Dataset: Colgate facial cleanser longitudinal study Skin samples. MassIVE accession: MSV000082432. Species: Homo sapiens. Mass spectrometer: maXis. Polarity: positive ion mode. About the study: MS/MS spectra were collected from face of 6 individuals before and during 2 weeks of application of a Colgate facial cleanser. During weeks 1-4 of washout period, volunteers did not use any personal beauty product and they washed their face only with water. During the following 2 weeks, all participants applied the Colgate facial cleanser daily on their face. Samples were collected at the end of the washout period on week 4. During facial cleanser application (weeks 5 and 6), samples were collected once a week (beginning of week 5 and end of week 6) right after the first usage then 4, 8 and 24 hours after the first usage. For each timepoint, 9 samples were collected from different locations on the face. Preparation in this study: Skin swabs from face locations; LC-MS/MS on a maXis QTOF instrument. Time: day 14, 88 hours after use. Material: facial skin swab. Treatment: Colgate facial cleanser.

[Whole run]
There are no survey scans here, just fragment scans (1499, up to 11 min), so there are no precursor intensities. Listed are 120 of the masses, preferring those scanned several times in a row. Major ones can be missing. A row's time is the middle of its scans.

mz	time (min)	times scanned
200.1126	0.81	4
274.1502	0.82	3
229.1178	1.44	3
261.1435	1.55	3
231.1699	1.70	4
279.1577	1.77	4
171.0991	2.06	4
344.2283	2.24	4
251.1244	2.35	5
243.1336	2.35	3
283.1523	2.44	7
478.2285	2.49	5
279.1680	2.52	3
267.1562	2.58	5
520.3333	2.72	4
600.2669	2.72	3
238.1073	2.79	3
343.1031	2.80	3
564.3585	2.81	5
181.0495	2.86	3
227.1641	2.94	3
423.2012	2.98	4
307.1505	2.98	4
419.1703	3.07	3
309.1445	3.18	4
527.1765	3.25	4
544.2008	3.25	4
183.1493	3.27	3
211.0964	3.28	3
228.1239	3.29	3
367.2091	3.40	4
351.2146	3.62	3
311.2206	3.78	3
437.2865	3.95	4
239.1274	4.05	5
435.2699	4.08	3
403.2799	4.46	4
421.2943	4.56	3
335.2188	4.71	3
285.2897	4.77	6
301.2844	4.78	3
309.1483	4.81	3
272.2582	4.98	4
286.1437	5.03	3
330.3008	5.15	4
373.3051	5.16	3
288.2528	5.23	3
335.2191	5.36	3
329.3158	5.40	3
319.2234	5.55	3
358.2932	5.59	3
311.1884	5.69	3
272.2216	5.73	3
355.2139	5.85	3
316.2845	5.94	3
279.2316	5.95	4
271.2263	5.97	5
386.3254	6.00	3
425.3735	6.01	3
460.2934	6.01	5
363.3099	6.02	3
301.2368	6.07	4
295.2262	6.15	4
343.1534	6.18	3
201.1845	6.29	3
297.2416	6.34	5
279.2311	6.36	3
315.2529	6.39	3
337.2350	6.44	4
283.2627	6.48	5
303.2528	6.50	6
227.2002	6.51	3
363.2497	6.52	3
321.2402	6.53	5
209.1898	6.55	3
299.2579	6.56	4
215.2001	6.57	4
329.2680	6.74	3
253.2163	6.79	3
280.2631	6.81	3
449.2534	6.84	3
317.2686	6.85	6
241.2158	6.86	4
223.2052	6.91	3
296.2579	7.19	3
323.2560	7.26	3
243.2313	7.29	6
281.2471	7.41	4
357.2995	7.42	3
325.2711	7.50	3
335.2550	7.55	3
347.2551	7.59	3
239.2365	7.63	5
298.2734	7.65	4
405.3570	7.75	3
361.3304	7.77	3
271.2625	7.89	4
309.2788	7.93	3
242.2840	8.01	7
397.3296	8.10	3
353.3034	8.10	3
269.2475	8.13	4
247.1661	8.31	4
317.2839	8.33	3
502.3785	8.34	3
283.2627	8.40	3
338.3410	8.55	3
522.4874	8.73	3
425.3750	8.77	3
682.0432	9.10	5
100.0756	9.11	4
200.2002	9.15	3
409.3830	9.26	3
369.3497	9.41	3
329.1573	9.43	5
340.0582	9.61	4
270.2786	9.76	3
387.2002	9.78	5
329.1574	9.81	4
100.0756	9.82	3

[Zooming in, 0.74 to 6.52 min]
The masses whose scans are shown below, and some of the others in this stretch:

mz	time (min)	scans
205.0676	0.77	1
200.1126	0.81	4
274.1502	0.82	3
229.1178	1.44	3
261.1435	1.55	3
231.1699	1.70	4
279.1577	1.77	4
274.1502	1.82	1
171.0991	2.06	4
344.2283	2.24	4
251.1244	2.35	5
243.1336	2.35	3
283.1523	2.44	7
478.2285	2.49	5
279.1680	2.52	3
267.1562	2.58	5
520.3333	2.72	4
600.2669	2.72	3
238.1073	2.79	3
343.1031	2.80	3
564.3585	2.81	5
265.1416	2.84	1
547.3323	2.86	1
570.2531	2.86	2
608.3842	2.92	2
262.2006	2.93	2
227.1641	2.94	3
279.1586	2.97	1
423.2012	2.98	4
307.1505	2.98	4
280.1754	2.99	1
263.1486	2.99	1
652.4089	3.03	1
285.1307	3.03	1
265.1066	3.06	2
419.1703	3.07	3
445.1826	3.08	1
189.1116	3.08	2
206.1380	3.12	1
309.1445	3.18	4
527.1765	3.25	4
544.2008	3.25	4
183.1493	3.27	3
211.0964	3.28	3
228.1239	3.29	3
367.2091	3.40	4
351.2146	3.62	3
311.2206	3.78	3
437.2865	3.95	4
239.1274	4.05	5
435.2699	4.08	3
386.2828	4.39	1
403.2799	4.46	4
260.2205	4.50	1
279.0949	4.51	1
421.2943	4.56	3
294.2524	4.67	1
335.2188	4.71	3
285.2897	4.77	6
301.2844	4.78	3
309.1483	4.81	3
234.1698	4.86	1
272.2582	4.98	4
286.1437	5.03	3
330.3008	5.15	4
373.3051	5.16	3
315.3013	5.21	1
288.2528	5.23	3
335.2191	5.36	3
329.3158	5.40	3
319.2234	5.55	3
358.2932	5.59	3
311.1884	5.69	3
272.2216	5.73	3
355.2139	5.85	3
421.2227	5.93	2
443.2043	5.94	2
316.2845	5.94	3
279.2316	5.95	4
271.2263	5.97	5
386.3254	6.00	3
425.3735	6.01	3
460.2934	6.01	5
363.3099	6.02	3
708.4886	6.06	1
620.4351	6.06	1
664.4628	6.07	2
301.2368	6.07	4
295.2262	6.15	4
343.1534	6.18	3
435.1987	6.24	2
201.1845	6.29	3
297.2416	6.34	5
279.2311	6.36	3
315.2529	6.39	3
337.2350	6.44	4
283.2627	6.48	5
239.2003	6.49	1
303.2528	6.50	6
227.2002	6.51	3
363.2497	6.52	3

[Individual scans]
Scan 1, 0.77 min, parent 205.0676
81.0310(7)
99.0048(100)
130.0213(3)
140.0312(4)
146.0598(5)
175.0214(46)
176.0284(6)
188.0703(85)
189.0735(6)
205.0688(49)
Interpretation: Likely formula C6H14O6 ([M+Na]+, ion C6H14NaO6+). Another ion of the same compound would help confirm this.
Annotated peaks: 205.0688 = C6H14NaO6+ (precursor) | 175.0214 = C4H8NaO6+ | 99.0048 = C2H4NaO3+ | 81.0310 = C3H6NaO+

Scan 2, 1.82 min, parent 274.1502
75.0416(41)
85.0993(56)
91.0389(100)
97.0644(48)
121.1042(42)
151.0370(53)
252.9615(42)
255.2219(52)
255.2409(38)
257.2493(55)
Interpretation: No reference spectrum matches. Formula: undetermined.

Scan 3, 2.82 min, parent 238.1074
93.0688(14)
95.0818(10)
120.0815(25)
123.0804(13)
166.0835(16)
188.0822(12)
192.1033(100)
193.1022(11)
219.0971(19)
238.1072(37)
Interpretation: Ion formula C12H16NO4+; adduct and structure open.

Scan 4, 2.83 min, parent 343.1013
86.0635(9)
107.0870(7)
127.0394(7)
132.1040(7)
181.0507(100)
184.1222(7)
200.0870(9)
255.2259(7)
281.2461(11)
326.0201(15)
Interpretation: Tentative composition C15H19O9+. This scan alone may not settle the call.
Annotated peaks: 181.0507 = C9H9O4+ | 127.0394 = C6H7O3+

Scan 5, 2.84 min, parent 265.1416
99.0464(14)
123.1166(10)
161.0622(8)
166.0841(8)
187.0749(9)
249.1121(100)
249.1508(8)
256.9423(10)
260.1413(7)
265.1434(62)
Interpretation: Tentative composition C15H21O4+. This scan alone may not settle the call.
Annotated peaks: 265.1434 = C15H21O4+ (precursor) | 249.1121 = C14H17O4+ | 187.0749 = C12H11O2+ | 123.1166 = C9H15+

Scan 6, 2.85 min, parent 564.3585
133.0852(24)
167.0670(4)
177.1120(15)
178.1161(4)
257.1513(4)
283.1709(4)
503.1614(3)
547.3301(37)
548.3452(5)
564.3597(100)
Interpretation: Likely dodecaethylene glycol, OCCOCCOCCOCCOCCOCCOCCOCCOCCOCCOCCOCCO (C24H50O13, [M+NH4]+).
Annotated peaks: 564.3597 = C24H54NO13+ (precursor) | 547.3301 = C24H51O13+ | 283.1709 = C19H23O2+ | 257.1513 = C17H21O2+ | 177.1120 = C8H17O4+ | 133.0852 = C6H13O3+
Candidates for C24H50O13 [M+NH4]+, with the chance of each: dodecaethylene glycol, OCCOCCOCCOCCOCCOCCOCCOCCOCCOCCOCCOCCO (0.83) | none of these (0.17)

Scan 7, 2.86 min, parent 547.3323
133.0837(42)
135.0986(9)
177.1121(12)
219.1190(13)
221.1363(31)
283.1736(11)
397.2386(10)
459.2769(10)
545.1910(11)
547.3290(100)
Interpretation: Elutes with scan 6, and together they fit one molecule, C24H50O13, as [M+NH4]+ there and [M+H]+ here. That would make the ion C24H51O13+.

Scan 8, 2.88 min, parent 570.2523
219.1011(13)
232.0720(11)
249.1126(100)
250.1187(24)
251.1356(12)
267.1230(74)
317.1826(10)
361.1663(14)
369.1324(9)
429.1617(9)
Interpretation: [M+NH4]+ of C27H36O12; a weak lead is COc1cc(C2c3c(cc(OC)c(O)c3OC)CC(CO)C2COC2OC(CO)C(O)C(O)C2O)ccc1O or something close to it.
Annotated peaks: 361.1663 = C20H25O6+ | 267.1230 = C14H19O5+ | 249.1126 = C14H17O4+ | 219.1011 = C13H15O3+

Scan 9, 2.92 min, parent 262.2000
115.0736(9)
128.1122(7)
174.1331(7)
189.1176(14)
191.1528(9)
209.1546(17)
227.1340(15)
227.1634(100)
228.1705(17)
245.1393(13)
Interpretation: Likely formula C13H24O4 ([M+NH4]+, ion C13H28NO4+). This scan alone may not settle the call.
Annotated peaks: 227.1634 = C13H23O3+ | 209.1546 = C13H21O2+

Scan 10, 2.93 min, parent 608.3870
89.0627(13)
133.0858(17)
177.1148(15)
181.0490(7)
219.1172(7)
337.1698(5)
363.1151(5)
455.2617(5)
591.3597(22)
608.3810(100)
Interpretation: Tentative composition C26H58NO14+.

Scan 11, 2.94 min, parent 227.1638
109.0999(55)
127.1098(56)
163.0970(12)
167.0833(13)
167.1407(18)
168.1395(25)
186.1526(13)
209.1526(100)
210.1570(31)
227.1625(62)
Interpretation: Likely formula C13H22O3 ([M+H]+, ion C13H23O3+).

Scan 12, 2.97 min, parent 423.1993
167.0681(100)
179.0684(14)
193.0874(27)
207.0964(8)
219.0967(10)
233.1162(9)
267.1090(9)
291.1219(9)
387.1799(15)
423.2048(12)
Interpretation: Tentative composition C22H31O8+. Much of the strong signal is not assigned to this ion.

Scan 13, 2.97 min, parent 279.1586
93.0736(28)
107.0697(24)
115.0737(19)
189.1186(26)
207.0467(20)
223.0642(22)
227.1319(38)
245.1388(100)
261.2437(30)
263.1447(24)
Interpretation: Tentative composition C16H23O4+. Much of the strong signal is not assigned to this ion.

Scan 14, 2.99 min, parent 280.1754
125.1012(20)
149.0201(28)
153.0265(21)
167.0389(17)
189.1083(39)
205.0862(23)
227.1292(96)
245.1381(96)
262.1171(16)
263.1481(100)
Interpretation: Tentative composition C12H26NO6+.
Annotated peaks: 263.1481 = C12H23O6+ | 245.1381 = C12H21O5+ | 227.1292 = C12H19O4+

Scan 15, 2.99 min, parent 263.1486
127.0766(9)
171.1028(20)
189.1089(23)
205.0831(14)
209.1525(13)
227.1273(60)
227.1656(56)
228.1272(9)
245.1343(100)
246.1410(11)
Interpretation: Ion formula C12H23O6+; adduct and structure open.

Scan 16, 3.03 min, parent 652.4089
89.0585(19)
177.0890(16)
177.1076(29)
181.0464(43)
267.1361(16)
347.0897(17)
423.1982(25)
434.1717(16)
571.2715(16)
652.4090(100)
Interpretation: Ion formula C28H62NO15+; adduct and structure open. This scan alone may not settle the call. Much of the strong signal is not assigned to this ion.

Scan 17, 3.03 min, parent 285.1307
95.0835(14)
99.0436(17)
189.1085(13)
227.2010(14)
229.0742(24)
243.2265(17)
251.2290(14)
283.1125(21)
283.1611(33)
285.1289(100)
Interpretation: Tentative composition C12H22NaO6+. Another ion of the same compound would help confirm this.

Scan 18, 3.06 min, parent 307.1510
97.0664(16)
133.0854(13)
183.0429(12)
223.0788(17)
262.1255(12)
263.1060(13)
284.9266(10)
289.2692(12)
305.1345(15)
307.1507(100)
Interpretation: Tentative composition C15H24NaO5+. This scan alone may not settle the call.

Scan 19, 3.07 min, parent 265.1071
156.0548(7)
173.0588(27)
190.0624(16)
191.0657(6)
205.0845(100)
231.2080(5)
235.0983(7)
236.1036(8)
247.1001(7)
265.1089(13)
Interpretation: Ion formula C14H17O5+; adduct and structure open. This scan alone may not settle the call.
Annotated peaks: 265.1089 = C14H17O5+ (precursor) | 205.0845 = C12H13O3+ | 173.0588 = C11H9O2+

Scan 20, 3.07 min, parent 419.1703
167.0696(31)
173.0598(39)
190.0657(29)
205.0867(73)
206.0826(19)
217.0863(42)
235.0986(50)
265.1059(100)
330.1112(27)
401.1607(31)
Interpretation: [M+H]+ of C22H26O8; probably syringaresinol, COc1cc(C2OCC3C(c4cc(OC)c(O)c(OC)c4)OCC23)cc(OC)c1O or a near isomer. Class: Furanoid lignans.
Annotated peaks: 401.1607 = C22H25O7+ | 265.1059 = C14H17O5+ | 217.0863 = C13H13O3+ | 205.0867 = C12H13O3+ | 173.0598 = C11H9O2+ | 167.0696 = C9H11O3+
Candidates for C22H26O8 [M+H]+, with the chance of each: syringaresinol, COc1cc(C2OCC3C(c4cc(OC)c(O)c(OC)c4)OCC23)cc(OC)c1O (0.34) | COc1cc(C2OCC3C(c4cc(O)c(OC)c(OC)c4)OCC23)cc(OC)c1O (in silico) (0.03) | none of these (0.63)

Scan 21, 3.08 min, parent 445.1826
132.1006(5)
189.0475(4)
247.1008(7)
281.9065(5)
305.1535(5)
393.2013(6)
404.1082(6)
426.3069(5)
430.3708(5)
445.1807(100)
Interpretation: Tentative composition C22H30NaO8+. This scan alone may not settle the call.

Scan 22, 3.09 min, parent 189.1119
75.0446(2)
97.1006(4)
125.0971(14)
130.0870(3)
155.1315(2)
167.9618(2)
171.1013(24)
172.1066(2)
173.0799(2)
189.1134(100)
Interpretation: Tentatively Azelaic acid, O=C(O)CCCCCCCC(=O)O (C9H16O4, [M+H]+). Class: Fatty Acyls. This scan alone may not settle the call.
Annotated peaks: 189.1134 = C9H17O4+ (precursor) | 173.0799 = C8H13O4+ | 171.1013 = C9H15O3+ | 125.0971 = C8H13O+ | 97.1006 = C7H13+ | 75.0446 = C3H7O2+
Candidates for C9H16O4 [M+H]+, with the chance of each: Azelaic acid, O=C(O)CCCCCCCC(=O)O (0.66) | none of these (0.34)

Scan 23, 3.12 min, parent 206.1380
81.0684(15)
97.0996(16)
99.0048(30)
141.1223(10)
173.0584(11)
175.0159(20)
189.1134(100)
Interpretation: Elutes with scan 22, and the two masses fit one molecule, C9H16O4, as [M+H]+ there and [M+NH4]+ here. Likely Azelaic acid, O=C(O)CCCCCCCC(=O)O (C9H16O4, [M+NH4]+). Class: Fatty Acyls. This scan alone may not settle the call.
Annotated peaks: 189.1134 = C9H17O4+ | 81.0684 = C6H9+
Candidates for C9H16O4 [M+NH4]+, with the chance of each: Azelaic acid, O=C(O)CCCCCCCC(=O)O (0.78) | none of these (0.22)

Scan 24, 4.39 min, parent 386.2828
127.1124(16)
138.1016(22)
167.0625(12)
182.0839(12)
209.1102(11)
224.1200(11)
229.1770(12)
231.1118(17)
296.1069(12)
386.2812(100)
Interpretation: Tentative composition C23H36N3O2+. This scan alone may not settle the call.
Annotated peaks: 386.2812 = C23H36N3O2+ (precursor) | 231.1118 = C13H15N2O2+ | 138.1016 = C7H12N3+ | 127.1124 = C8H15O+

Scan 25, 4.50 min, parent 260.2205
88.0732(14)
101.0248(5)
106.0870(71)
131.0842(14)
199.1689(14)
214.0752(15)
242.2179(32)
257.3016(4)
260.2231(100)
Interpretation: Likely formula C14H29NO3 ([M+H]+, ion C14H30NO3+).
Annotated peaks: 260.2231 = C14H30NO3+ (precursor) | 199.1689 = C12H23O2+ | 131.0842 = C10H11+ | 106.0870 = C4H12NO2+
Candidates for C14H29NO3 [M+H]+, with the chance of each: N,N-bis(2-hydroxyethyl)decanamide, CCCCCCCCCC(=O)N(CCO)CCO (0.46) | none of these (0.54)

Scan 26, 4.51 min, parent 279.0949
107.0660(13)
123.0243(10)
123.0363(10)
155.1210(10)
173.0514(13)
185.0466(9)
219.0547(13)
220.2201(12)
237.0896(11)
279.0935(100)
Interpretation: Ion formula C18H16OP+; adduct and structure open. This scan alone may not settle the call.

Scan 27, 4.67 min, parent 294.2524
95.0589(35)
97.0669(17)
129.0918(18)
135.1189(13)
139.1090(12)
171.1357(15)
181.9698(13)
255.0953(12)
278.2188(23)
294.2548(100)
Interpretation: Tentative composition C17H32N3O+. This scan alone may not settle the call.

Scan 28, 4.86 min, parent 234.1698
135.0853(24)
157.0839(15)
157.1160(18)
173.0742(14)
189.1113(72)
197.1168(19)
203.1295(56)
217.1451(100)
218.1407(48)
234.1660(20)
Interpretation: Ion formula C11H24NO4+; adduct and structure open. Another ion of the same compound would help confirm this.

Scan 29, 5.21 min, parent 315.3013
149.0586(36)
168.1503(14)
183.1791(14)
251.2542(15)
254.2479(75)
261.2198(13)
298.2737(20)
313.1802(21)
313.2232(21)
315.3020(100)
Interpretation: Ion formula C18H39N2O2+; adduct and structure open. This scan alone may not settle the call.

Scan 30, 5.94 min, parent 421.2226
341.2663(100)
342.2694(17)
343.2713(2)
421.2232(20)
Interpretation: [M+Na]+ of C18H38O7S; probably 2-[2-(2-dodecoxyethoxy)ethoxy]ethyl hydrogen sulfate, CCCCCCCCCCCCOCCOCCOCCOS(=O)(=O)O or a near isomer.
Annotated peaks: 421.2232 = C18H38NaO7S+ (precursor) | 341.2663 = C18H38NaO4+

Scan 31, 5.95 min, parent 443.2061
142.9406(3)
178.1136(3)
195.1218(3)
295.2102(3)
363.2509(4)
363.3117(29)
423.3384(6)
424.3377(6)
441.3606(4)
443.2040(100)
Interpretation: Elutes with scan 30, and the two masses fit one molecule, C18H38O7S, as [M+Na]+ there and [M+2Na-H]+ here. Going by this scan only: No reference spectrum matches. Formula: undetermined. Losses from the precursor: SO3 to 363.2509.

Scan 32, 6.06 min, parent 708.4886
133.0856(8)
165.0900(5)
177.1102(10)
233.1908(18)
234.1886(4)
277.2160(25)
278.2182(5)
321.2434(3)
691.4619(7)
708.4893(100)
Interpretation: Likely formula C36H66O12 ([M+NH4]+, ion C36H70NO12+).
Annotated peaks: 708.4893 = C36H70NO12+ (precursor) | 691.4619 = C36H67O12+ | 321.2434 = C20H33O3+ | 277.2160 = C18H29O2+ | 233.1908 = C16H25O+ | 165.0900 = C10H13O2+ | 133.0856 = C6H13O3+
Candidates for C36H66O12 [M+NH4]+, with the chance of each: Octoxynol-11, CC(C)(C)CC(C)(C)c1ccc(OCCOCCOCCOCCOCCOCCOCCOCCOCCOCCOCCO)cc1 (0.44) | CCCCCCCCc1ccc(OCCOCCOCCOCCOCCOCCOCCOCCOCCOCCOCCO)cc1 (0.20) | none of these (0.36)

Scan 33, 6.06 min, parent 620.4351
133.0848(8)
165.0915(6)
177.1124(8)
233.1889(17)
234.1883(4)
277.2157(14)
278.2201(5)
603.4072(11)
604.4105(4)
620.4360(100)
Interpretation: Tentatively Igepal CA, CC(C)(C)CC(C)(C)c1ccc(OCCOCCOCCOCCOCCOCCOCCOCCOCCO)cc1 (C32H58O10, [M+NH4]+). Class: Benzene and substituted derivatives.
Annotated peaks: 620.4360 = C32H62NO10+ (precursor) | 603.4072 = C32H59O10+ | 277.2157 = C18H29O2+ | 233.1889 = C16H25O+ | 177.1124 = C8H17O4+ | 165.0915 = C10H13O2+ | 133.0848 = C6H13O3+
Candidates for C32H58O10 [M+NH4]+, with the chance of each: Igepal CA, CC(C)(C)CC(C)(C)c1ccc(OCCOCCOCCOCCOCCOCCOCCOCCOCCO)cc1 (0.55) | CCCCCCCCc1ccc(OCCOCCOCCOCCOCCOCCOCCOCCOCCO)cc1 (0.13) | none of these (0.32)

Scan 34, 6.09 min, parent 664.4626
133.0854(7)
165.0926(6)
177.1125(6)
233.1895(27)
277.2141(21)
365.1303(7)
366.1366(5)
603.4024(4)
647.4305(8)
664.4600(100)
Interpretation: Tentative composition C34H66NO11+.
Annotated peaks: 647.4305 = C34H63O11+ | 366.1366 = C14H24NO10+ | 277.2141 = C18H29O2+ | 233.1895 = C16H25O+ | 177.1125 = C8H17O4+ | 133.0854 = C6H13O3+
Candidates for C34H62O11 [M+NH4]+, with the chance of each: CC(C)(C)c1ccc(OCCOCCOCCOCCOCCOCCOCCOCCOCCOCCO)c(C(C)(C)C)c1 (0.06) | CCCCCCCCc1ccc(OCCOCCOCCOCCOCCOCCOCCOCCOCCOCCO)cc1 (0.06) | Oxtoxynol-10, CC(C)(C)CC(C)(C)c1ccc(OCCOCCOCCOCCOCCOCCOCCOCCOCCOCCO)cc1 (0.04) | none of these (0.84)

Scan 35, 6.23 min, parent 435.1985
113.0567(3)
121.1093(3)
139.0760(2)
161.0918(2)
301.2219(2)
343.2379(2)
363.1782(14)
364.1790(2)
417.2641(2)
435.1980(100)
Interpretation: Tentative composition C21H32NaO8+.

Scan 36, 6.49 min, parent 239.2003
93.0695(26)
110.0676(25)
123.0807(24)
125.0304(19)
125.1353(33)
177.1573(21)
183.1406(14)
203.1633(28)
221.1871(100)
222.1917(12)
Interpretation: Likely formula C15H26O2 ([M+H]+, ion C15H27O2+).

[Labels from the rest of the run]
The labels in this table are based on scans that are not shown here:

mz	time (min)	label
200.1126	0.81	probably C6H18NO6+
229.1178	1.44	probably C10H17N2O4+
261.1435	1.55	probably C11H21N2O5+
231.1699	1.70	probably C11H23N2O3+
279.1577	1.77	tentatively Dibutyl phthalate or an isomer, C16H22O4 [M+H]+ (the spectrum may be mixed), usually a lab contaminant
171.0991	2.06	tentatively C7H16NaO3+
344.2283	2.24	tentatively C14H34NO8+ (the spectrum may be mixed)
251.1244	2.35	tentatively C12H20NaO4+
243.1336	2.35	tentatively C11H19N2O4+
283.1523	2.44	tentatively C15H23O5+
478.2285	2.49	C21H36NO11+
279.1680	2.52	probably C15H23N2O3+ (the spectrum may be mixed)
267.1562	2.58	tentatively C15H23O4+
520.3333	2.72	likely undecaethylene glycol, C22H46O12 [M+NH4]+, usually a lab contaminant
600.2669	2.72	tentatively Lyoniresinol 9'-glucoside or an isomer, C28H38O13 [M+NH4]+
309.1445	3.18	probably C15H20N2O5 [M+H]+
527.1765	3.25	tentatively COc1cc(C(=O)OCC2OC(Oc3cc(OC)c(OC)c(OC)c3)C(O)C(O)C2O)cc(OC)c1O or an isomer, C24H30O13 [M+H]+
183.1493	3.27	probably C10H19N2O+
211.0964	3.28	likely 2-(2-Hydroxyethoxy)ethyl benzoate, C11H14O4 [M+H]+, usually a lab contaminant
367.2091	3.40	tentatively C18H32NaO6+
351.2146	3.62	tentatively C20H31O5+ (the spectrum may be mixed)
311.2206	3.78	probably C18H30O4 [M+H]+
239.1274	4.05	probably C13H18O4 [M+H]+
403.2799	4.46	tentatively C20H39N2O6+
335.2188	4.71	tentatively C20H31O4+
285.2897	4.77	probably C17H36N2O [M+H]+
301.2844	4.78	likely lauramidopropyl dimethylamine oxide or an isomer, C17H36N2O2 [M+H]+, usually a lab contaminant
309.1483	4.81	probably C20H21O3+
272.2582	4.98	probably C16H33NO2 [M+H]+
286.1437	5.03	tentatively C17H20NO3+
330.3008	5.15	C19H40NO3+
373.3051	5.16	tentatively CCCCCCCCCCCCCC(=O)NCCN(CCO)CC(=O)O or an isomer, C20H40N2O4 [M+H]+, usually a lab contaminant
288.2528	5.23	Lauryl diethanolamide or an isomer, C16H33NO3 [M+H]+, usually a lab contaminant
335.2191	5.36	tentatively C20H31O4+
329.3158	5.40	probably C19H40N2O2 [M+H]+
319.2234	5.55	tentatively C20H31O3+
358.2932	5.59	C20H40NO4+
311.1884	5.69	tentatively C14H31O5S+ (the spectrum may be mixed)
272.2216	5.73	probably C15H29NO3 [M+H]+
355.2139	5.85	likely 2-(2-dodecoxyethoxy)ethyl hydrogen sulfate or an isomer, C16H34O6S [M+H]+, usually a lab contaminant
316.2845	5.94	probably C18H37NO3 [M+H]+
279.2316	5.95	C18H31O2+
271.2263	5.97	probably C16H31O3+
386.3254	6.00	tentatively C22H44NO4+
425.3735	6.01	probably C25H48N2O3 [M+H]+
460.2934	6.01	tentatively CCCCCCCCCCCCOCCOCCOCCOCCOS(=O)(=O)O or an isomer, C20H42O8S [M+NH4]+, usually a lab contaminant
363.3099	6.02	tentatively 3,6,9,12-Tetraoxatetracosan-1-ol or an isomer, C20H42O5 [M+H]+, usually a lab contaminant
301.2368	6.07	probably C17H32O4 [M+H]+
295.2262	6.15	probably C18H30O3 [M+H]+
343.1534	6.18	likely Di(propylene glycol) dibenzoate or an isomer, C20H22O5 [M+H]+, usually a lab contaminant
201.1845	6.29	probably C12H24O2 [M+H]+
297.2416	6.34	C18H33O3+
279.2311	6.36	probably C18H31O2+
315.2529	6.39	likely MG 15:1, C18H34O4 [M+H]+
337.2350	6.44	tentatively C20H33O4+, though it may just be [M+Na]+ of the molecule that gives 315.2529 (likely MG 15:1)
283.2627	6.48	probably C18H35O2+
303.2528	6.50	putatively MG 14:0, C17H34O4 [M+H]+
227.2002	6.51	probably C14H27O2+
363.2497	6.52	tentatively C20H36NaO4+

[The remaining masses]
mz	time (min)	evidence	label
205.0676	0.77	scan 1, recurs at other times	probably C6H14O6 [M+Na]+ (perhaps background, or a peak's tail)
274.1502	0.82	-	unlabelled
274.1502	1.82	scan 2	unlabelled
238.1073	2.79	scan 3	probably C12H16NO4+
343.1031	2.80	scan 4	tentatively C15H19O9+
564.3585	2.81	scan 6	likely dodecaethylene glycol, C24H50O13 [M+NH4]+, usually a lab contaminant
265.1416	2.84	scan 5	tentatively C15H21O4+
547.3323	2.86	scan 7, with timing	probably [M+H]+ of the molecule that gives 564.3585 (likely dodecaethylene glycol), usually a lab contaminant
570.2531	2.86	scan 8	tentatively COc1cc(C2c3c(cc(OC)c(O)c3OC)CC(CO)C2COC2OC(CO)C(O)C(O)C2O)ccc1O or an isomer, C27H36O12 [M+NH4]+
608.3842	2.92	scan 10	tentatively C26H58NO14+
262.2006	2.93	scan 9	probably C13H24O4 [M+NH4]+
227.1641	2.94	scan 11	probably C13H22O3 [M+H]+
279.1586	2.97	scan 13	tentatively C16H23O4+ (the spectrum may be mixed)
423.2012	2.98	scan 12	tentatively C22H31O8+ (the spectrum may be mixed)
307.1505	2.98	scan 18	tentatively C15H24NaO5+
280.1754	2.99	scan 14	tentatively C12H26NO6+
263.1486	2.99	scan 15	probably C12H23O6+
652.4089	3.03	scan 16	probably C28H62NO15+ (the spectrum may be mixed)
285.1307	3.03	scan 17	tentatively C12H22NaO6+
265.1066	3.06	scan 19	probably C14H17O5+
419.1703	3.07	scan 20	likely syringaresinol or an isomer, C22H26O8 [M+H]+
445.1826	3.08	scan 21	tentatively C22H30NaO8+
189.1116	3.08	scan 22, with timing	probably [M+H]+ of the molecule that gives 206.1380 (likely Azelaic acid)
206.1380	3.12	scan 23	likely Azelaic acid, C9H16O4 [M+NH4]+
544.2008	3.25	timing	probably [M+NH4]+ of the molecule that gives 527.1765 (C24H30O13)
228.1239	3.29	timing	probably [M+NH4]+ of the molecule that gives 211.0964 (likely 2-(2-Hydroxyethoxy)ethyl benzoate), usually a lab contaminant
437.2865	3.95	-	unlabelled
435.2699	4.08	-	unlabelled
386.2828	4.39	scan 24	tentatively C23H36N3O2+
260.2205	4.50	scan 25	probably C14H29NO3 [M+H]+
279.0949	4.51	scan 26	probably C18H16OP+
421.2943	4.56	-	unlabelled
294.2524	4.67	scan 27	tentatively C17H32N3O+
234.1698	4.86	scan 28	probably C11H24NO4+
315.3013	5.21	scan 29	probably C18H39N2O2+
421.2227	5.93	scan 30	likely 2-[2-(2-dodecoxyethoxy)ethoxy]ethyl hydrogen sulfate or an isomer, C18H38O7S [M+Na]+, usually a lab contaminant
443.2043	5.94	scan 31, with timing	probably [M+2Na-H]+ of the molecule that gives 421.2227 (C18H38O7S), usually a lab contaminant
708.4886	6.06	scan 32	probably C36H66O12 [M+NH4]+
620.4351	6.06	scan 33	tentatively Igepal CA, C32H58O10 [M+NH4]+, usually a lab contaminant
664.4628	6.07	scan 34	tentatively C34H66NO11+
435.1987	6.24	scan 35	tentatively C21H32NaO8+
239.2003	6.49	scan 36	probably C15H26O2 [M+H]+

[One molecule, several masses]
- At 2.81 min, 2 masses probably come from one molecule, likely dodecaethylene glycol (C24H50O13), usually a lab contaminant: 564.3585 [M+NH4]+ and 547.3323 [M+H]+.
- At 3.12 min, 2 masses probably come from one molecule, likely Azelaic acid (C9H16O4): 206.1380 [M+NH4]+ and 189.1116 [M+H]+.
- At 3.25 min, 2 masses probably come from one molecule, tentatively COc1cc(C(=O)OCC2OC(Oc3cc(OC)c(OC)c(OC)c3)C(O)C(O)C2O)cc(OC)c1O or an isomer (C24H30O13): 527.1765 [M+H]+ and 544.2008 [M+NH4]+.
- At 3.28 min, 2 masses probably come from one molecule, likely 2-(2-Hydroxyethoxy)ethyl benzoate (C11H14O4), usually a lab contaminant: 211.0964 [M+H]+ and 228.1239 [M+NH4]+.
- At 5.93 min, 2 masses probably come from one molecule, likely 2-[2-(2-dodecoxyethoxy)ethoxy]ethyl hydrogen sulfate or an isomer (C18H38O7S), usually a lab contaminant: 421.2227 [M+Na]+ and 443.2043 [M+2Na-H]+.